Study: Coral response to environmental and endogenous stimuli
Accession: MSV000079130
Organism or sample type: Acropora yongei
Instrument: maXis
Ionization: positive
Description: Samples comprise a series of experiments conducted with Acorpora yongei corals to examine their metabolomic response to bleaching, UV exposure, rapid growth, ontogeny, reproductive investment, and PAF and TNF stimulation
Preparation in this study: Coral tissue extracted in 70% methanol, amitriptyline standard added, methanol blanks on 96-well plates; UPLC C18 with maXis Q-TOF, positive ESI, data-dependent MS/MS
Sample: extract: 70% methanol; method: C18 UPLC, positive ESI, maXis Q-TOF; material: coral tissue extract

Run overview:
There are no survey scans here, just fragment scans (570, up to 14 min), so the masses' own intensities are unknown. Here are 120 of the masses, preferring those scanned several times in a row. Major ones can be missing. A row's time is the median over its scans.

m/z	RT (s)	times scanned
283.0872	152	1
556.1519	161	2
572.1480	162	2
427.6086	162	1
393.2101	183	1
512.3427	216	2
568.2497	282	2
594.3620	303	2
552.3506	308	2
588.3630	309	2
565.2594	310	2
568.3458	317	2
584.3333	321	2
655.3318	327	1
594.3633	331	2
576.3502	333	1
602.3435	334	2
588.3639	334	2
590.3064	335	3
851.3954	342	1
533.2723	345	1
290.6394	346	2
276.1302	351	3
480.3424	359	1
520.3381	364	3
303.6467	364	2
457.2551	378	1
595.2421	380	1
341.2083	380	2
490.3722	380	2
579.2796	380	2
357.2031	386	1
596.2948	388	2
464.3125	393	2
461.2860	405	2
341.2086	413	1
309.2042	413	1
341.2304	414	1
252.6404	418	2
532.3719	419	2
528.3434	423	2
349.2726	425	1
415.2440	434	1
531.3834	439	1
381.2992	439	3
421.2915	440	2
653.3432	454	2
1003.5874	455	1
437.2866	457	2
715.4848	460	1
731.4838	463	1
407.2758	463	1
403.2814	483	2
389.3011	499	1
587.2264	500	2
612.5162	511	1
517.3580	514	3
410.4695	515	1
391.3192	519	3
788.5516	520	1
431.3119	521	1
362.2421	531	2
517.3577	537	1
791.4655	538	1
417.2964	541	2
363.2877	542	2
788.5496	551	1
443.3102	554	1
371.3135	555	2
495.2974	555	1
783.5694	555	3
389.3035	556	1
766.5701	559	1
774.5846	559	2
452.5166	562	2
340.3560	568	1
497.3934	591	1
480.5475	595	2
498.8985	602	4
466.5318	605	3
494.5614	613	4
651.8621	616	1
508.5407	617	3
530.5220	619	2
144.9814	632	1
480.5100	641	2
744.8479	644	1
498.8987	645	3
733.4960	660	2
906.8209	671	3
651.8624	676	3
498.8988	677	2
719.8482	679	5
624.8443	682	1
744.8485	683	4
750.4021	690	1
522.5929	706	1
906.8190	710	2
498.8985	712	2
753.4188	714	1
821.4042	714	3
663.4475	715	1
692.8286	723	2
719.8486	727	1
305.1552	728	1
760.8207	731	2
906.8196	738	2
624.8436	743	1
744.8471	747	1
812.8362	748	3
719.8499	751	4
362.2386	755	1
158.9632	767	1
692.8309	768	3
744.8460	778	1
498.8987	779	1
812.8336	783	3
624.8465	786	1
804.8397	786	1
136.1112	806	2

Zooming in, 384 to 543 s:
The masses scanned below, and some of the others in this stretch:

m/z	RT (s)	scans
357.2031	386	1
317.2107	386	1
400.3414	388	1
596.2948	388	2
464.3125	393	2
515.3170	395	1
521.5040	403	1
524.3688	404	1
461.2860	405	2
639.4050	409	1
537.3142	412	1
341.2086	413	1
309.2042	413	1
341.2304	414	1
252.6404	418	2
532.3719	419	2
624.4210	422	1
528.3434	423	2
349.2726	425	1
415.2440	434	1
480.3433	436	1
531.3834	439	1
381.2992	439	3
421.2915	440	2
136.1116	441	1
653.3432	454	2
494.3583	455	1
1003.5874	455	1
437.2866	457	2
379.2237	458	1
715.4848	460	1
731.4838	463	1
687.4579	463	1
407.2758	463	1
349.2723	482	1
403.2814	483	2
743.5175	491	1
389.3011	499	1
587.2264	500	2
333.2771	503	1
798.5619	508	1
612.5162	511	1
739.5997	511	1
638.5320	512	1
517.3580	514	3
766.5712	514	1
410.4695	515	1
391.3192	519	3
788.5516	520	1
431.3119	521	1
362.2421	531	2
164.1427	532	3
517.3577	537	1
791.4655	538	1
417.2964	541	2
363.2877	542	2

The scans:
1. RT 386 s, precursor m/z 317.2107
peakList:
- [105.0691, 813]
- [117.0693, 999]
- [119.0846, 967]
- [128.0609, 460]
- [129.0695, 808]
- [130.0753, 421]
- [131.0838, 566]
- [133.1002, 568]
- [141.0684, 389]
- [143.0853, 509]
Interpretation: C20H29O3+; most likely C20H28O3 as [M+H]+. No structure assigned. Estimated probability 0.84.
Candidates for C20H28O3 [M+H]+, with the chance of each:
- CCC=CCC=CC=CC=CC1OC(=O)CCCC=CCC1O 0.04
- CCC=CCC1C(=O)C=CC1CC=CCC=CCCCC(=O)O 0.04
- CCC1OC(=O)CCCC=CCC=CCC=CC2C1CC1OC12 0.03
- Topsentolide A2, CCC=CCC=CCC1OC1C=CC1CC=CCCCC(=O)O1 0.03
- none of these 0.86
Assigned peaks:
- 105.0691: C8H9+
- 117.0693: C9H9+
- 119.0846: C9H11+
- 129.0695: C10H9+
- 131.0838: C10H11+
- 133.1002: C10H13+
- 141.0684: C11H9+
- 143.0853: C11H11+

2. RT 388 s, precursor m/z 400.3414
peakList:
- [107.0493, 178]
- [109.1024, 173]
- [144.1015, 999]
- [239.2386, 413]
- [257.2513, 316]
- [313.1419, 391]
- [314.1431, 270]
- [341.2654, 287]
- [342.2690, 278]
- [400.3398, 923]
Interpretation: The ion is C23H46NO4+.

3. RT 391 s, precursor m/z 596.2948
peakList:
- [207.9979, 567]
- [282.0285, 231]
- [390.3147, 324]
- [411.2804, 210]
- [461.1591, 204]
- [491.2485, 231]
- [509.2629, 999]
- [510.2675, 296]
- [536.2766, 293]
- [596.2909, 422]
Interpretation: Ion formula probably C28H48NNaO9P+. A better scan would help confirm this. Estimated probability 0.68.
Assigned peaks:
- 207.9979: C3H8NNaO6P+
- 596.2909: C28H48NNaO9P+ precursor

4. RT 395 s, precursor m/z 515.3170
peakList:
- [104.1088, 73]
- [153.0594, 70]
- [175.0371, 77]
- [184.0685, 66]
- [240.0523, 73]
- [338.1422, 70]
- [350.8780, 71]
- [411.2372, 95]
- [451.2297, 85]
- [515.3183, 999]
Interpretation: Ion formula probably C25H48NaO9+. Another ion of the same compound would help confirm this.

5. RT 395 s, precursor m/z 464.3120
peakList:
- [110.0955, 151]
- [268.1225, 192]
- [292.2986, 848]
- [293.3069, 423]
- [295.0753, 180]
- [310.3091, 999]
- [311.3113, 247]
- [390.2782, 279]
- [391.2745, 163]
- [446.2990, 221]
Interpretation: Ion formula probably C23H47NO6P+. Estimated probability 0.82. Likely class: Glycerophospholipids.
Assigned peaks:
- 110.0955: C7H12N+
- 292.2986: C20H38N+
- 310.3091: C20H40NO+
- 390.2782: C20H41NO4P+ loss of C3H6O2
- 446.2990: C23H45NO5P+ loss of H2O

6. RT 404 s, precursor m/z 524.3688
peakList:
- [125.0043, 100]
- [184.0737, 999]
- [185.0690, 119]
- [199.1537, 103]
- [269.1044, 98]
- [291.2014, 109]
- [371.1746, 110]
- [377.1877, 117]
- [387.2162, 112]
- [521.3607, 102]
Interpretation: Ion formula probably C26H55NO7P+. Estimated probability 0.69.

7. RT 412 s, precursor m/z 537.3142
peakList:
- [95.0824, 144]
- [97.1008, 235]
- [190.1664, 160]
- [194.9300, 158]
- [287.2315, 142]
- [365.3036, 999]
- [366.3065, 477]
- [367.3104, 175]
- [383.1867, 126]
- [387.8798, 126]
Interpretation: Tentatively the lipid LPG 20:2 (C26H49O9P, [M+H]+). Estimated probability 0.58.
Assigned peaks:
- 97.1008: C7H13+
- 365.3036: C23H41O3+
- 383.1867: C16H32O8P+

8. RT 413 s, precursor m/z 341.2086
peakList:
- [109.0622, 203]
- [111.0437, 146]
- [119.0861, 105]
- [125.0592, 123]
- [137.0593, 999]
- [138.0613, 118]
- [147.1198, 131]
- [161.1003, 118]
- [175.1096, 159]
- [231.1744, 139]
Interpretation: Ion formula probably C20H30NaO3+. Another ion of the same compound would help confirm this. Estimated probability 0.69.
Assigned peaks:
- 109.0622: C5H10NaO+
- 111.0437: C6H7O2+
- 119.0861: C9H11+
- 125.0592: C7H9O2+
- 137.0593: C8H9O2+

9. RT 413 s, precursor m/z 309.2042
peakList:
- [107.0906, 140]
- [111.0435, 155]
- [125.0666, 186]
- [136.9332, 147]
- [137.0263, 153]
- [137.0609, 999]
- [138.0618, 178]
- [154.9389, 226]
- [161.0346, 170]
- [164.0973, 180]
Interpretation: Ion formula probably C18H29O4+. A better scan would help confirm this. Much of the strong signal is not assigned to this ion.

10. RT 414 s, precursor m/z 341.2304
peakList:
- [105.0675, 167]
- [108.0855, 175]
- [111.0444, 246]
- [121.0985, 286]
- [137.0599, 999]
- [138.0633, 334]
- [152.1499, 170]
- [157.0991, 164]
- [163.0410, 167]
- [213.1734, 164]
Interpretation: Ion formula probably C19H33O5+. A better scan would help confirm this. Much of the strong signal is not assigned to this ion.

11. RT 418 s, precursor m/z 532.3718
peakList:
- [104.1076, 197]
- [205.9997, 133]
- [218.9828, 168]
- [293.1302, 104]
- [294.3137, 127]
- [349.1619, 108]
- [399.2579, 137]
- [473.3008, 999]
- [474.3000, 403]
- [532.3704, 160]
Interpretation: Ion formula probably C26H56NNaO6P+. Estimated probability 0.74.
Assigned peaks:
- 104.1076: C5H14NO+
- 294.3137: C20H40N+
- 473.3008: C23H47NaO6P+ loss of C3H9N
- 474.3000: C22H46NNaO6P+ loss of C4H10
- 532.3704: C26H56NNaO6P+ precursor

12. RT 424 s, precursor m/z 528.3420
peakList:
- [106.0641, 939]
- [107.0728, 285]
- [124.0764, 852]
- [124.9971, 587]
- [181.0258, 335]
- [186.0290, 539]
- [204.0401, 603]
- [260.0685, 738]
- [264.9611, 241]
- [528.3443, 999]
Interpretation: Ion formula probably C28H51NO6P+. Estimated probability 0.65.
Candidates for C28H50NO6P [M+H]+, with the chance of each:
- CCCCCCCCCCCCCCCCCC1OCC(COP(=O)([O-])OCC[n+]2ccccc2)O1 0.44
- none of these 0.56
Assigned peaks:
- 106.0641: C7H8N+
- 124.0764: C7H10NO+
- 181.0258: C5H10O5P+
- 204.0401: C7H11NO4P+
- 528.3443: C28H51NO6P+ precursor

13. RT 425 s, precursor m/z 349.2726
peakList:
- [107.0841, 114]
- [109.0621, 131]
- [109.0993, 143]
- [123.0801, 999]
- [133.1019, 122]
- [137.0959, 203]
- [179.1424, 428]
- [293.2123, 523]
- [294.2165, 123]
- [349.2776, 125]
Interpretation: C22H37O3+; most likely C22H36O3 as [M+H]+. No structure assigned. Estimated probability 0.79.
Assigned peaks:
- 107.0841: C8H11+
- 109.0993: C8H13+
- 123.0801: C8H11O+
- 133.1019: C10H13+
- 137.0959: C9H13O+
- 179.1424: C12H19O+
- 293.2123: C18H29O3+ loss of C4H8
- 349.2776: C22H37O3+ precursor

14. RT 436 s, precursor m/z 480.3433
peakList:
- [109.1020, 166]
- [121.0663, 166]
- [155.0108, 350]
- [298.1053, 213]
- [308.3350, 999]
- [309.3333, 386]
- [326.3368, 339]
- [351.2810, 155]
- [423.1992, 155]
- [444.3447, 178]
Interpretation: Ion formula probably C24H51NO6P+. A better scan would help confirm this.

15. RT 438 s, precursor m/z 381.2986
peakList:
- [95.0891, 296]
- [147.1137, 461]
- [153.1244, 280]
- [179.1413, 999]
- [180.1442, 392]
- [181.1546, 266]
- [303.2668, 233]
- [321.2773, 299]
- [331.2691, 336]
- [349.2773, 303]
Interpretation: Ion formula probably C23H41O4+. Much of the strong signal is not assigned to this ion.

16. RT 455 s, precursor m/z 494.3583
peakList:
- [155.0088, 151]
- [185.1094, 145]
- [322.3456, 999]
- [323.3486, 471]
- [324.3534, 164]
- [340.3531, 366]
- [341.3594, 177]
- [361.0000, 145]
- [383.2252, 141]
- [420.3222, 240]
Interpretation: Tentatively the lipid LPE O-20:1 (C25H52NO6P, [M+H]+).

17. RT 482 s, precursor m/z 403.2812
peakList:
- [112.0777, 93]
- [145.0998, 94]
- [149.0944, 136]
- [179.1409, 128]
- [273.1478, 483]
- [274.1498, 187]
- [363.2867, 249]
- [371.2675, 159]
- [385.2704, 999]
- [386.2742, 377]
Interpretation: Ion formula probably C23H40NaO4+. Estimated probability 0.69.
Assigned peaks:
- 273.1478: C15H22NaO3+
- 385.2704: C23H38NaO3+ loss of H2O

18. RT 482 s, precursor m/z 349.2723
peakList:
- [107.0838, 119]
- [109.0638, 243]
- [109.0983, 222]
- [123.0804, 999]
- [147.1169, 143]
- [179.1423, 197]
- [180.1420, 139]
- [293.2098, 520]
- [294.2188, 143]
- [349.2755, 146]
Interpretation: Ion formula probably C22H37O3+. Estimated probability 0.84.
Assigned peaks:
- 107.0838: C8H11+
- 109.0638: C7H9O+
- 123.0804: C8H11O+
- 147.1169: C11H15+
- 179.1423: C12H19O+
- 293.2098: C18H29O3+ loss of C4H8
- 349.2755: C22H37O3+ precursor

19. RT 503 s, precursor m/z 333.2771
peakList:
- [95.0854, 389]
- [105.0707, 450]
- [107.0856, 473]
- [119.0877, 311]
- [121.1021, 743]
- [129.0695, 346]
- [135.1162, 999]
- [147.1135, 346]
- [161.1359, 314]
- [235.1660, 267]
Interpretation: The ion is C22H37O2+. Much of the strong signal is not assigned to this ion.

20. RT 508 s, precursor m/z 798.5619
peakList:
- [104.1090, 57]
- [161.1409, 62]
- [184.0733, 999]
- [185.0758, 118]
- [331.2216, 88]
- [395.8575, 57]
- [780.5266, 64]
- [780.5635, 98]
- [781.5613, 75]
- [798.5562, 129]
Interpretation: C44H81NO9P+; most likely C44H80NO9P as [M+H]+. No structure assigned. Estimated probability 0.75.
Assigned peaks:
- 184.0733: C5H15NO4P+
- 798.5562: C44H81NO9P+ precursor

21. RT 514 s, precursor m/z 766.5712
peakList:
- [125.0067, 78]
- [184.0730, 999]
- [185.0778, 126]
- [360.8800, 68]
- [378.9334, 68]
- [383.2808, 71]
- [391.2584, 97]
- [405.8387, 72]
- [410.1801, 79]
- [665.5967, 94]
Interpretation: Ion formula probably C44H81NO7P+. Estimated probability 0.86.
Assigned peaks:
- 184.0730: C5H15NO4P+

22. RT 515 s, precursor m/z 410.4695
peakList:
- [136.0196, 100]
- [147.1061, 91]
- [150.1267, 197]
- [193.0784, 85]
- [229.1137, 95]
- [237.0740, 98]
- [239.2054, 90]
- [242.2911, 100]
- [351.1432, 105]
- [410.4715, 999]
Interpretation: Ion formula probably C28H60N+. A better scan would help confirm this.

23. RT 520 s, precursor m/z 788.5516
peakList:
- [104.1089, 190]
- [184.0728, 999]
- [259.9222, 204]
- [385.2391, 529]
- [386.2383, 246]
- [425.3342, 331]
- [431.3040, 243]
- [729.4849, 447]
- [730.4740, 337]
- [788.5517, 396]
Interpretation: Ion formula probably C44H80NNaO7P+. Another ion of the same compound would help confirm this. Estimated probability 0.80.
Assigned peaks:
- 729.4849: C41H71NaO7P+ loss of C3H9N
- 730.4740: C40H70NNaO7P+ loss of C4H10
- 788.5517: C44H80NNaO7P+ precursor

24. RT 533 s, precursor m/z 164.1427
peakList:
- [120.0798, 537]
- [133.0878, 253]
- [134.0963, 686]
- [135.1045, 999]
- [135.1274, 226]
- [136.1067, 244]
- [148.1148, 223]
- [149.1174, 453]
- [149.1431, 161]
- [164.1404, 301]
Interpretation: C11H18N+; most likely C11H17N as [M+H]+. No structure assigned. A better scan would help confirm this. Estimated probability 0.82.
Assigned peaks:
- 120.0798: C8H10N+ loss of C3H8
- 134.0963: C9H12N+ loss of C2H6

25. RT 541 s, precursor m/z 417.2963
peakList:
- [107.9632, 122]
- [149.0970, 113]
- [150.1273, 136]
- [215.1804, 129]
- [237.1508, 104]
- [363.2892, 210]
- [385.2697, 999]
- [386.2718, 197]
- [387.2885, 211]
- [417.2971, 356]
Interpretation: Ion formula probably C24H42NaO4+. A better scan would help confirm this. Estimated probability 0.77.
Assigned peaks:
- 149.0970: C10H13O+
- 215.1804: C16H23+
- 237.1508: C14H21O3+
- 385.2697: C23H38NaO3+ loss of CH4O
- 387.2885: C23H40NaO3+ loss of CH2O

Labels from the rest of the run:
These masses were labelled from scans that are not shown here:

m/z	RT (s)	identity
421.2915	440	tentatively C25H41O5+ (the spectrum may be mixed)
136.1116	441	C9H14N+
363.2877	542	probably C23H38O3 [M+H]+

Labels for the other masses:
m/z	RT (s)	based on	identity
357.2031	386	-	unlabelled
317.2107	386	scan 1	probably C20H28O3 [M+H]+
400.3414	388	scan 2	probably C23H46NO4+
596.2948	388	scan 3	tentatively C28H48NNaO9P+
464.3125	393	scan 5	tentatively C23H47NO6P+
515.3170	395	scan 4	tentatively C25H48NaO9+
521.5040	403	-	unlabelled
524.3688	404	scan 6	tentatively C26H55NO7P+
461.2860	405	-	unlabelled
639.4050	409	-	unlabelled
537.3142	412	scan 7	tentatively LPG 20:2, C26H49O9P [M+H]+
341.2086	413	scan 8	tentatively C20H30NaO3+
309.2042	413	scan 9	tentatively C18H29O4+ (the spectrum may be mixed)
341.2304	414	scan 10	tentatively C19H33O5+ (the spectrum may be mixed)
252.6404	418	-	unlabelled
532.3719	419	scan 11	tentatively C26H56NNaO6P+
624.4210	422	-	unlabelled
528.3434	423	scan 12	tentatively C28H51NO6P+
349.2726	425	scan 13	probably C22H36O3 [M+H]+
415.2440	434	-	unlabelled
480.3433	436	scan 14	tentatively C24H51NO6P+
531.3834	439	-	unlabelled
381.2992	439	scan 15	tentatively C23H41O4+ (the spectrum may be mixed)
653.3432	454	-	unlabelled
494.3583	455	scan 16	tentatively LPE O-20:1, C25H52NO6P [M+H]+
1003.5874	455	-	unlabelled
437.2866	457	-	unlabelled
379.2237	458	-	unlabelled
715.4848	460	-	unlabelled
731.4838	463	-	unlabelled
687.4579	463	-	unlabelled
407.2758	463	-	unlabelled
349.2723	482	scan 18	tentatively C22H37O3+
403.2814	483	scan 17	tentatively C23H40NaO4+
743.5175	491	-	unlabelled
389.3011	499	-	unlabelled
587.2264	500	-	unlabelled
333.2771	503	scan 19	probably C22H37O2+ (the spectrum may be mixed)
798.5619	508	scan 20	probably C44H80NO9P [M+H]+
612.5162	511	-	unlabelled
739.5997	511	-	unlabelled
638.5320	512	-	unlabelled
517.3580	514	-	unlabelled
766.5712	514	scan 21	tentatively C44H81NO7P+
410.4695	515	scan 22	tentatively C28H60N+
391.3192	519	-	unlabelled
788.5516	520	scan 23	tentatively C44H80NNaO7P+
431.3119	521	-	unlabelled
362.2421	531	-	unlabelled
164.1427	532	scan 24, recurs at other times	probably C11H17N [M+H]+ (perhaps background, or a peak's tail)
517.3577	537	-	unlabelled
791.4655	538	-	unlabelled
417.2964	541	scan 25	tentatively C24H42NaO4+